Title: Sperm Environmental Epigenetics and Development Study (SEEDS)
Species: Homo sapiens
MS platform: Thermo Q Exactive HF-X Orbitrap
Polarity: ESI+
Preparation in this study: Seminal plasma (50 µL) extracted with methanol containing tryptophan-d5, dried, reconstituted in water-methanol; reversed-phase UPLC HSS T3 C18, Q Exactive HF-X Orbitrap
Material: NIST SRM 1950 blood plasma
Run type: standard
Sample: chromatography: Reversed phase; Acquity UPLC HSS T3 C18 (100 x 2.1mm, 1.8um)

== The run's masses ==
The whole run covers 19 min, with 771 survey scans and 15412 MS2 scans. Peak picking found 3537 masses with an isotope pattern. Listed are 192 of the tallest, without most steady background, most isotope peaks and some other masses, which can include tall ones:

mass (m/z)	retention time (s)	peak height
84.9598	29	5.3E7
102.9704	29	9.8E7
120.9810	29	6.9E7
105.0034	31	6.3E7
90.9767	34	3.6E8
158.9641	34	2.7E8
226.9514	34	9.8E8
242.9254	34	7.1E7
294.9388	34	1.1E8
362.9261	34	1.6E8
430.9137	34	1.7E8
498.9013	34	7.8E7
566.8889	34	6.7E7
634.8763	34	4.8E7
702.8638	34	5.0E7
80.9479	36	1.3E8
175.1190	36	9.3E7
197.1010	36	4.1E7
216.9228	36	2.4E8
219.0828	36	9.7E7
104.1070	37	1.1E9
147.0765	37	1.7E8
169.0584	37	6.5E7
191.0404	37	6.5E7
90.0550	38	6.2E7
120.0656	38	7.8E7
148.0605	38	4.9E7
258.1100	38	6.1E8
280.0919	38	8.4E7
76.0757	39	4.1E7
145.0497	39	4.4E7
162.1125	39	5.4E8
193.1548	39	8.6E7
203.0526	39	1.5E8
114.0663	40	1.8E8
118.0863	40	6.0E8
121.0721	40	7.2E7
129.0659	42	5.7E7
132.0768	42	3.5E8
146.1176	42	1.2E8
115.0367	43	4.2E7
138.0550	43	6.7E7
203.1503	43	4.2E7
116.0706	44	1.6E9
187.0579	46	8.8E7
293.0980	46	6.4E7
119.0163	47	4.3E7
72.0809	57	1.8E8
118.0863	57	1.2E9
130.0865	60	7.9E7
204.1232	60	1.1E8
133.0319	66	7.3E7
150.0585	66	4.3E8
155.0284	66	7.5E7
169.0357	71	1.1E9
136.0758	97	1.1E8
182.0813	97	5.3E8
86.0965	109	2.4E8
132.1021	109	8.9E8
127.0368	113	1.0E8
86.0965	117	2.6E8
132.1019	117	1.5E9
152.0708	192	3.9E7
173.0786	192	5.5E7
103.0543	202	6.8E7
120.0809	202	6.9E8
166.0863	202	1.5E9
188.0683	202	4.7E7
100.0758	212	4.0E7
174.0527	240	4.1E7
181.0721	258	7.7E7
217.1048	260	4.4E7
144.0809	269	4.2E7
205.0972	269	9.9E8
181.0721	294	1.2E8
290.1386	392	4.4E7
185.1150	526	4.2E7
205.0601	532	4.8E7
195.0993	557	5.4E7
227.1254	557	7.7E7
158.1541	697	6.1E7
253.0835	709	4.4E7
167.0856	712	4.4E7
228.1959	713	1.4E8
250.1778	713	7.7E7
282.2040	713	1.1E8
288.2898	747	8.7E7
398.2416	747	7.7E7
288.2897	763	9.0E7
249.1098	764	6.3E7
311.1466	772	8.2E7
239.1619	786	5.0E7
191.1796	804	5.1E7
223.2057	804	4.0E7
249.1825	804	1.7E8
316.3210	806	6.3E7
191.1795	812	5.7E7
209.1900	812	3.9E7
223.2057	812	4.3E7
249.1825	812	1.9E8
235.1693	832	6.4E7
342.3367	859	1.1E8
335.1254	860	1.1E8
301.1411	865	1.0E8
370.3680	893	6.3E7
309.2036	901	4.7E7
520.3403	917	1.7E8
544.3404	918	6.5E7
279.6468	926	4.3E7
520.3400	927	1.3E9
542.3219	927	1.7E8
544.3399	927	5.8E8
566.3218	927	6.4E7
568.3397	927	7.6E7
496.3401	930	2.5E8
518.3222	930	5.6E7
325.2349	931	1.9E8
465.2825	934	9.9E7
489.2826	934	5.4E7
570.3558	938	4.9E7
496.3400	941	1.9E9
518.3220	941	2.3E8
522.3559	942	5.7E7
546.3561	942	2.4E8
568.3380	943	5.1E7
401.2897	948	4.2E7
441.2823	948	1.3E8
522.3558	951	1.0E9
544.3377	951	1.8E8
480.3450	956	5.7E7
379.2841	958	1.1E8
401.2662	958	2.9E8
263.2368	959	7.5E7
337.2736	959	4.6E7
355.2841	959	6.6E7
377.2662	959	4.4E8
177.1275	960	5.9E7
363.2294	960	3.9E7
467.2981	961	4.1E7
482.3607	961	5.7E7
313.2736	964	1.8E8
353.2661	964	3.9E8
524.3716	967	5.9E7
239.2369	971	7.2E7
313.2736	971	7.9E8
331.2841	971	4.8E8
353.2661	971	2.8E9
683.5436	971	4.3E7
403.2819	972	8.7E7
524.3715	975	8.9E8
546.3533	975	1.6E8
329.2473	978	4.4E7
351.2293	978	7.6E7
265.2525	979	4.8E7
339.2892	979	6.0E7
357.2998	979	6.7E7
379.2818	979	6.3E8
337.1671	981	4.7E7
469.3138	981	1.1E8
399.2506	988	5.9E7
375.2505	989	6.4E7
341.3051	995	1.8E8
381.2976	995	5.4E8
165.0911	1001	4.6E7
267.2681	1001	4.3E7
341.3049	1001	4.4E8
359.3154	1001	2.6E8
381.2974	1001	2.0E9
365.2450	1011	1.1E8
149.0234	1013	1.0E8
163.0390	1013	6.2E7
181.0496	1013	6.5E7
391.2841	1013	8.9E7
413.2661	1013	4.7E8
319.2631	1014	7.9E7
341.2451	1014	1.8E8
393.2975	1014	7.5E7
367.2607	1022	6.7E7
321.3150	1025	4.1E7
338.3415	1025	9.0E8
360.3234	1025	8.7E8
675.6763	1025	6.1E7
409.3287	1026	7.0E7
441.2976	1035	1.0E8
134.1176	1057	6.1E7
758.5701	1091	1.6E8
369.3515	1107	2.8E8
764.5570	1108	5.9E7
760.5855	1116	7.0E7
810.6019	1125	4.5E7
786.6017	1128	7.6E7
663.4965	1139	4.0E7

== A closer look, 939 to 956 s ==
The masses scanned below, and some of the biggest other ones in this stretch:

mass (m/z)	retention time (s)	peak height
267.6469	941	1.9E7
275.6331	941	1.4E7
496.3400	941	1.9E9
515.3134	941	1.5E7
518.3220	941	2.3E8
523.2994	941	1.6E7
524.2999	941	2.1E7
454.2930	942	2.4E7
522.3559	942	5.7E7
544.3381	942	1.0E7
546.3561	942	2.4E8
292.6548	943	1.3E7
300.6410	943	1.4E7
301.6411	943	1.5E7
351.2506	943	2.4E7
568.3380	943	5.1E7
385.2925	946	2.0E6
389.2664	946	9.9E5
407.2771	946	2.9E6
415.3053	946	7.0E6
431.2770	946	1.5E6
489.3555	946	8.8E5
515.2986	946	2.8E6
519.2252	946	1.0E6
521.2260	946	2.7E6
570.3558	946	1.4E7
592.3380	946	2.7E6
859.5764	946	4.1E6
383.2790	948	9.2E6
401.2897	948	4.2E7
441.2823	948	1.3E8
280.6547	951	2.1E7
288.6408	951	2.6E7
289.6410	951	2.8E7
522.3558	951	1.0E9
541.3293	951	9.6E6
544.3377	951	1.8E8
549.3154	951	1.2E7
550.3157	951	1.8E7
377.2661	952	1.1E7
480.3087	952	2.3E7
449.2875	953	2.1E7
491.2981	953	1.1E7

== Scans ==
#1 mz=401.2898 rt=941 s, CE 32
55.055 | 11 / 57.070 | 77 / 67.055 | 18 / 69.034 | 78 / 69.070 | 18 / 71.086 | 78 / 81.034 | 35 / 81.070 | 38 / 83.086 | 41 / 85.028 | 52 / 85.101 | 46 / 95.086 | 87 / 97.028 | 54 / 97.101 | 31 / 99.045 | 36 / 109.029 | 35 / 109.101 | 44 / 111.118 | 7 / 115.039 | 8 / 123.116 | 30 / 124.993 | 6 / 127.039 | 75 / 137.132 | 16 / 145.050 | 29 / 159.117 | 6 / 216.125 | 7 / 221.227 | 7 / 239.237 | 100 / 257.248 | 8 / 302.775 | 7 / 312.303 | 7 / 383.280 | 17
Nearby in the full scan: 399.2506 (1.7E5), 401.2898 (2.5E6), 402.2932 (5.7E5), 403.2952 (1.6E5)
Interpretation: Level 3: related to the [M+H]+ ion of a known compound, CCCCCCCCCCCCCCCC(=O)OCC(O)c1oc(O)c(O)c1O, with +H2 -O (-13.9793 Da). Formula C22H40O6, [M+H]+. Reads as a carbonyl reduced to CH2. The scaffold is a hypothesis.

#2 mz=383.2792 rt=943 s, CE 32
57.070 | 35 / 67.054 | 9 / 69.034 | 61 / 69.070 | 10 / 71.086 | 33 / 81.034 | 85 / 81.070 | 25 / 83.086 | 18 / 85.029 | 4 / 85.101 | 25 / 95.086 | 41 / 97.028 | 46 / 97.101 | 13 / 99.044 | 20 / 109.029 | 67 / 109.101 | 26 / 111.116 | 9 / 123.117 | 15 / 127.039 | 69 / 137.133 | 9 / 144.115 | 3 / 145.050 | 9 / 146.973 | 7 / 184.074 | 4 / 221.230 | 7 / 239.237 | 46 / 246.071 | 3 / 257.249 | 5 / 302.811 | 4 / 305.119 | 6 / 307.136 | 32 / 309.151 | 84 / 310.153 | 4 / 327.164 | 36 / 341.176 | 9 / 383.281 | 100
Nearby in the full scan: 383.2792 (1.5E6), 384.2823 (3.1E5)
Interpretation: Comes out with scan 1, and together they fit one molecule, C22H40O6, as [M+H]+ there and [M+H-H2O]+ here. So this ion is probably C22H39O5+.
Chance of each structure for C22H42O7 [M+H-2H2O]+:
  CCCCCCCCCCCCCCCC(=O)OCC1OC(O)C(O)C(O)C1O, p=0.28
  CCCCCCCCCCCCCCCC(=O)OC1C(O)C(O)C(O)C(O)C1O, p=0.05
  not listed, p=0.67

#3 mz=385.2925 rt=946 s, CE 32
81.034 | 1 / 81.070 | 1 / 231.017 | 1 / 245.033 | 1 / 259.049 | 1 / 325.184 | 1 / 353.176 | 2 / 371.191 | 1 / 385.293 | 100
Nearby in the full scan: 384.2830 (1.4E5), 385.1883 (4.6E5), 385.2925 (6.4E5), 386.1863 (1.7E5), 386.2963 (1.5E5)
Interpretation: Ion formula C20H42NaO5+; adduct and structure open. This ion alone may not settle the call.

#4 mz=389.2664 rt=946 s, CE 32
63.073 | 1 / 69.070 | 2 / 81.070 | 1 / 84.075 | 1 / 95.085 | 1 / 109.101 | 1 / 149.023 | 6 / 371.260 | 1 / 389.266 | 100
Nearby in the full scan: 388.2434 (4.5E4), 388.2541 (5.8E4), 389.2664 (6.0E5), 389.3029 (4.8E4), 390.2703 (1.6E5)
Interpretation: Ion formula C22H38NaO4+; adduct and structure open. This ion alone may not settle the call.

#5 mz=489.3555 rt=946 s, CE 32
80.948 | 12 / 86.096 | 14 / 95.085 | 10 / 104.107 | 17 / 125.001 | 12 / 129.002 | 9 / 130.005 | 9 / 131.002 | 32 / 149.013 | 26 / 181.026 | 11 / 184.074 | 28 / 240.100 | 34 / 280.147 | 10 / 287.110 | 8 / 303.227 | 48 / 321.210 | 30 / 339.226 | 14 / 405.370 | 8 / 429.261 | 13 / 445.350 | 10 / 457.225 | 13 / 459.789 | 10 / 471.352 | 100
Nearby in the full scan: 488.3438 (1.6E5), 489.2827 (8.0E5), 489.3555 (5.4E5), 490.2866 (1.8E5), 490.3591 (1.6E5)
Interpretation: Low-mass fragments fit 104.107 C5H14NO+, 95.085 C7H11+, 86.096 C5H12N+. No confident formula. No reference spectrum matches. The spectrum may be mixed.

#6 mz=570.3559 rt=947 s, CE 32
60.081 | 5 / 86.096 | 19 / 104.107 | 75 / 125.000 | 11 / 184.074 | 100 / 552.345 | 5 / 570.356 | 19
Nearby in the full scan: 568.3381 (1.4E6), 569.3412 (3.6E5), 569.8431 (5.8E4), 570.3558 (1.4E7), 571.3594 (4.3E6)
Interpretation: Fragments are those of a lysophosphatidylcholine. Mass fits LPC 22:5, C30H52NO7P, as [M+H]+. Double-bond position and branching are not determined.

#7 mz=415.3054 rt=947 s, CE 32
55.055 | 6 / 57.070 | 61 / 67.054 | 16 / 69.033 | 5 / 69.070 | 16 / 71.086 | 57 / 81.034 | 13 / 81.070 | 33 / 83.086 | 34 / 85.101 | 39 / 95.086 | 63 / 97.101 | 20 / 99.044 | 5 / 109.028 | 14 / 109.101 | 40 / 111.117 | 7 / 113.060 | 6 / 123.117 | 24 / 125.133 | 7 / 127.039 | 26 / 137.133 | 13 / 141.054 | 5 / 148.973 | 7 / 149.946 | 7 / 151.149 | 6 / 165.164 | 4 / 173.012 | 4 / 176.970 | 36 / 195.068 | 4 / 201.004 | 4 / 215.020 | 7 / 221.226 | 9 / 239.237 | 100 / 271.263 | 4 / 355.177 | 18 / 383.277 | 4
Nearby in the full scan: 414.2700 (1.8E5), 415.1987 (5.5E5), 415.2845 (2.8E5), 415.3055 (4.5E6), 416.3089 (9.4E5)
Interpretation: Low-mass fragments fit 109.101 C8H13+, 95.086 C7H11+, 85.101 C6H13+, 71.086 C5H11+, 57.070 C4H9+. Formula candidates: C23H43O6+, score 0.86. The first would be C23H42O6 as [M+H]+. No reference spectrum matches.

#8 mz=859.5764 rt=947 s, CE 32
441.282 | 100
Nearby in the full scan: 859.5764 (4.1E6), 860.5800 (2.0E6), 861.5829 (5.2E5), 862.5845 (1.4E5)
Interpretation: Likely formula C22H42O7 ([2M+Na]+, ion C44H84NaO14+). This ion alone may not settle the call. (p = 0.89)

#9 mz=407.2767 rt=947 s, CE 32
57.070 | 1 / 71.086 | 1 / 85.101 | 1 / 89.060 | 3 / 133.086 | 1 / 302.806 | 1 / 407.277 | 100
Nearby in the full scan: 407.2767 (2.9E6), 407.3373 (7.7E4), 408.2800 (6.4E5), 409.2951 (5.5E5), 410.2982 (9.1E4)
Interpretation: Best ion formula, uncertain: C22H40NaO5+. This ion alone may not settle the call. (p = 0.68)

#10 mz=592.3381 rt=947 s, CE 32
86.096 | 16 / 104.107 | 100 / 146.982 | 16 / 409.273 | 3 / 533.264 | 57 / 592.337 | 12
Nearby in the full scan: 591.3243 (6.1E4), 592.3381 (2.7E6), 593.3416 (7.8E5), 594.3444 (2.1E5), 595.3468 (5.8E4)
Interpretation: Elutes with scan 6, and together they fit one molecule, C30H52NO7P, as [M+H]+ there and [M+Na]+ here. Losses from the precursor: C3H9N to 533.264. A weak lead: LPC 22:5, C30H52NO7P, [M+Na]+. (p = 0.57)

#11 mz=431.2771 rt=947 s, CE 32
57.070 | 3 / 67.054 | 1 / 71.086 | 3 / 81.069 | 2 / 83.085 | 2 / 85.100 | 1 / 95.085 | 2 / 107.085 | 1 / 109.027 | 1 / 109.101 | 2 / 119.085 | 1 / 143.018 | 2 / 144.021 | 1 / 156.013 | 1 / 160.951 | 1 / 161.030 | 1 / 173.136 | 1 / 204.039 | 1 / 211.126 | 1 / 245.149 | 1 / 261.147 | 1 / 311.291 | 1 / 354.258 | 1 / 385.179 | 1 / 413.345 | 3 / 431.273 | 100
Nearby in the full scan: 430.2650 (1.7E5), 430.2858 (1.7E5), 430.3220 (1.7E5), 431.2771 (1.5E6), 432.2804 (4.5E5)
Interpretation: Low-mass fragments fit 109.101 C8H13+, 71.086 C5H11+, 67.054 C5H7+, 57.070 C4H9+. No confident formula. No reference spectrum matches.

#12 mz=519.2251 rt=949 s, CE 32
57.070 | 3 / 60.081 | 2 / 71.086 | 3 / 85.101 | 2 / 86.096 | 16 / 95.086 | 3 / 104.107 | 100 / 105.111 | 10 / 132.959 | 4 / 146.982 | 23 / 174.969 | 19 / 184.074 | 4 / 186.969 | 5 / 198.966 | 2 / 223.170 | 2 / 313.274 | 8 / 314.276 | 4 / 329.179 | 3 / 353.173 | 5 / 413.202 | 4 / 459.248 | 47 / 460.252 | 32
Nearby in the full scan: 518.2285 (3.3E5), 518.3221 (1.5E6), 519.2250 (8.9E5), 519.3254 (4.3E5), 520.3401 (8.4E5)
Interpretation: Low-mass fragments fit 104.107 C5H14NO+, 86.096 C5H12N+. No confident formula. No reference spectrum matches.

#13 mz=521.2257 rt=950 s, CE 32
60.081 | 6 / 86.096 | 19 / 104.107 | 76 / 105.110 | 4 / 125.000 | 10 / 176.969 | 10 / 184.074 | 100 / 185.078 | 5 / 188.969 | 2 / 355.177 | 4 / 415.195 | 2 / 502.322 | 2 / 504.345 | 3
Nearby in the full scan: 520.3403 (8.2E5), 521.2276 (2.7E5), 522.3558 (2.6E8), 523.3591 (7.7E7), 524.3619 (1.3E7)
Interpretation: Low-mass fragments fit 104.107 C5H14NO+, 86.096 C5H12N+, 60.081 C3H10N+. No confident formula. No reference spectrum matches. The spectrum may be mixed.

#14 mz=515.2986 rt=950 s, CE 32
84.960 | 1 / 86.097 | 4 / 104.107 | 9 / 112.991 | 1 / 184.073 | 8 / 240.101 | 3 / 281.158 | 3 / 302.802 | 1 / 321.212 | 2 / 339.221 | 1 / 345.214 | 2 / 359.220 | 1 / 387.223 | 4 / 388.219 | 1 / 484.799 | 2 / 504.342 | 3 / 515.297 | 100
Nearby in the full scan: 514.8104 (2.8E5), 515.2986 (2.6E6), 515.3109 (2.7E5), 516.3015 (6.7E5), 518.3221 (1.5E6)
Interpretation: Low-mass fragments fit 104.107 C5H14NO+, 86.097 C5H12N+. No confident formula. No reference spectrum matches.

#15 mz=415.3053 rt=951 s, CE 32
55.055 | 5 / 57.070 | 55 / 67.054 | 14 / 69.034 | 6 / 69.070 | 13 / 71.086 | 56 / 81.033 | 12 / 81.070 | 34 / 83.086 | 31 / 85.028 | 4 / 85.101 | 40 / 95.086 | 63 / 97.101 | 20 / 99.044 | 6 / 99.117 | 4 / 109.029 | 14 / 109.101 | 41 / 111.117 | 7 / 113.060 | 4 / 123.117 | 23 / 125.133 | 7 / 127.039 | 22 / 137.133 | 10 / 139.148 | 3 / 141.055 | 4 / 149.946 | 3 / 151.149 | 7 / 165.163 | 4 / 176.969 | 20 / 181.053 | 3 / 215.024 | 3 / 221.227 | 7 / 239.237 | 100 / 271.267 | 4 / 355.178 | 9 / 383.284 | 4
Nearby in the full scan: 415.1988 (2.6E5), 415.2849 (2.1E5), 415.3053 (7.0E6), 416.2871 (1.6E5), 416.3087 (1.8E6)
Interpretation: Low-mass fragments fit 109.101 C8H13+, 95.086 C7H11+, 85.101 C6H13+, 71.086 C5H11+, 57.070 C4H9+. Formula candidates: C23H43O6+, score 0.88. The first would be C23H42O6 as [M+H]+. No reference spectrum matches.

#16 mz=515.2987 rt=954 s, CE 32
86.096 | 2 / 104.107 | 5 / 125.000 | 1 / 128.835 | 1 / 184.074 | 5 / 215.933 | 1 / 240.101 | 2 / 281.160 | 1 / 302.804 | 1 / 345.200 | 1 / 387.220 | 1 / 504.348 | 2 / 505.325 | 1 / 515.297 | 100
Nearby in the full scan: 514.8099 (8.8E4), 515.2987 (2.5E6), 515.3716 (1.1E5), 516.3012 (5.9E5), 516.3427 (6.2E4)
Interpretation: Low-mass fragments fit 104.107 C5H14NO+, 86.096 C5H12N+. No confident formula. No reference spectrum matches.

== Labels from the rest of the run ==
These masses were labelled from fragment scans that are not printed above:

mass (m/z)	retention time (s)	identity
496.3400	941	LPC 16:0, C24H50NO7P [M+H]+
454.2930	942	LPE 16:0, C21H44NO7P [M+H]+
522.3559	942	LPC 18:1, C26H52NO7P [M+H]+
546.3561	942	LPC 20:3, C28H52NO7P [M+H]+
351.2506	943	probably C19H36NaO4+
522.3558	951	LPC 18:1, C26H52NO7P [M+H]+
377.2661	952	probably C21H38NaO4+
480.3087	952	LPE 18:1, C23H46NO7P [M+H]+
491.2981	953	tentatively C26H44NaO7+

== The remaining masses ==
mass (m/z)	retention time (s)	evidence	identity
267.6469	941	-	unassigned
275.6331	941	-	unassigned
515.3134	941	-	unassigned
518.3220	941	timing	probably [M+Na]+ of the molecule that gives 496.3400 (LPC 16:0)
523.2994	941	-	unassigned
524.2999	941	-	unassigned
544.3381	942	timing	probably [M+Na]+ of the molecule that gives 522.3559 (LPC 18:1)
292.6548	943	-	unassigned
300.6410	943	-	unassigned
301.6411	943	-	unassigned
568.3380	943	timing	probably [M+Na]+ of the molecule that gives 546.3561 (LPC 20:3)
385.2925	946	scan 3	probably C20H42NaO5+
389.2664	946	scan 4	probably C22H38NaO4+
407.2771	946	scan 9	tentatively C22H40NaO5+
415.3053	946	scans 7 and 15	unassigned
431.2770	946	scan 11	unassigned
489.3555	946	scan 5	unassigned
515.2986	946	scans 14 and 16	unassigned
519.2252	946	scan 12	unassigned
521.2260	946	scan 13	unassigned
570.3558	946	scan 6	LPC 22:5, C30H52NO7P [M+H]+
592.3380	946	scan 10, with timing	probably [M+Na]+ of the molecule that gives 570.3558 (LPC 22:5)
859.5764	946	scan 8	probably C22H42O7 [2M+Na]+
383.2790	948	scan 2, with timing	probably [M+H-H2O]+ of the molecule that gives 401.2897 (C22H40O6)
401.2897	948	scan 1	probably C22H40O6 [M+H]+
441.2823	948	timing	probably [M+Na]+ of the molecule that gives 859.5764 (C22H42O7)
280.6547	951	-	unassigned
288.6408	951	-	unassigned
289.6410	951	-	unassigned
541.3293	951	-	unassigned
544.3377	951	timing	probably [M+Na]+ of the molecule that gives 522.3558 (LPC 18:1)
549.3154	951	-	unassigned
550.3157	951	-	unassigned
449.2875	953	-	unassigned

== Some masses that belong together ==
- At 941 s, 2 masses probably come from one molecule, LPC 16:0 (C24H50NO7P): 496.3400 [M+H]+ and 518.3220 [M+Na]+.
- At 942 s, 2 masses probably come from one molecule, LPC 20:3 (C28H52NO7P): 546.3561 [M+H]+ and 568.3380 [M+Na]+.
- At 942 s, 2 masses probably come from one molecule, LPC 18:1 (C26H52NO7P): 522.3559 [M+H]+ and 544.3381 [M+Na]+.
- At 946 s, 2 masses probably come from one molecule, LPC 22:5 (C30H52NO7P): 570.3558 [M+H]+ and 592.3380 [M+Na]+.
- At 946 s, 2 masses probably come from one molecule, C22H42O7: 859.5764 [2M+Na]+ and 441.2823 [M+Na]+.
- At 948 s, 2 masses probably come from one molecule, C22H40O6: 401.2897 [M+H]+ and 383.2790 [M+H-H2O]+.
- At 951 s, 2 masses probably come from one molecule, LPC 18:1 (C26H52NO7P): 522.3558 [M+H]+ and 544.3377 [M+Na]+.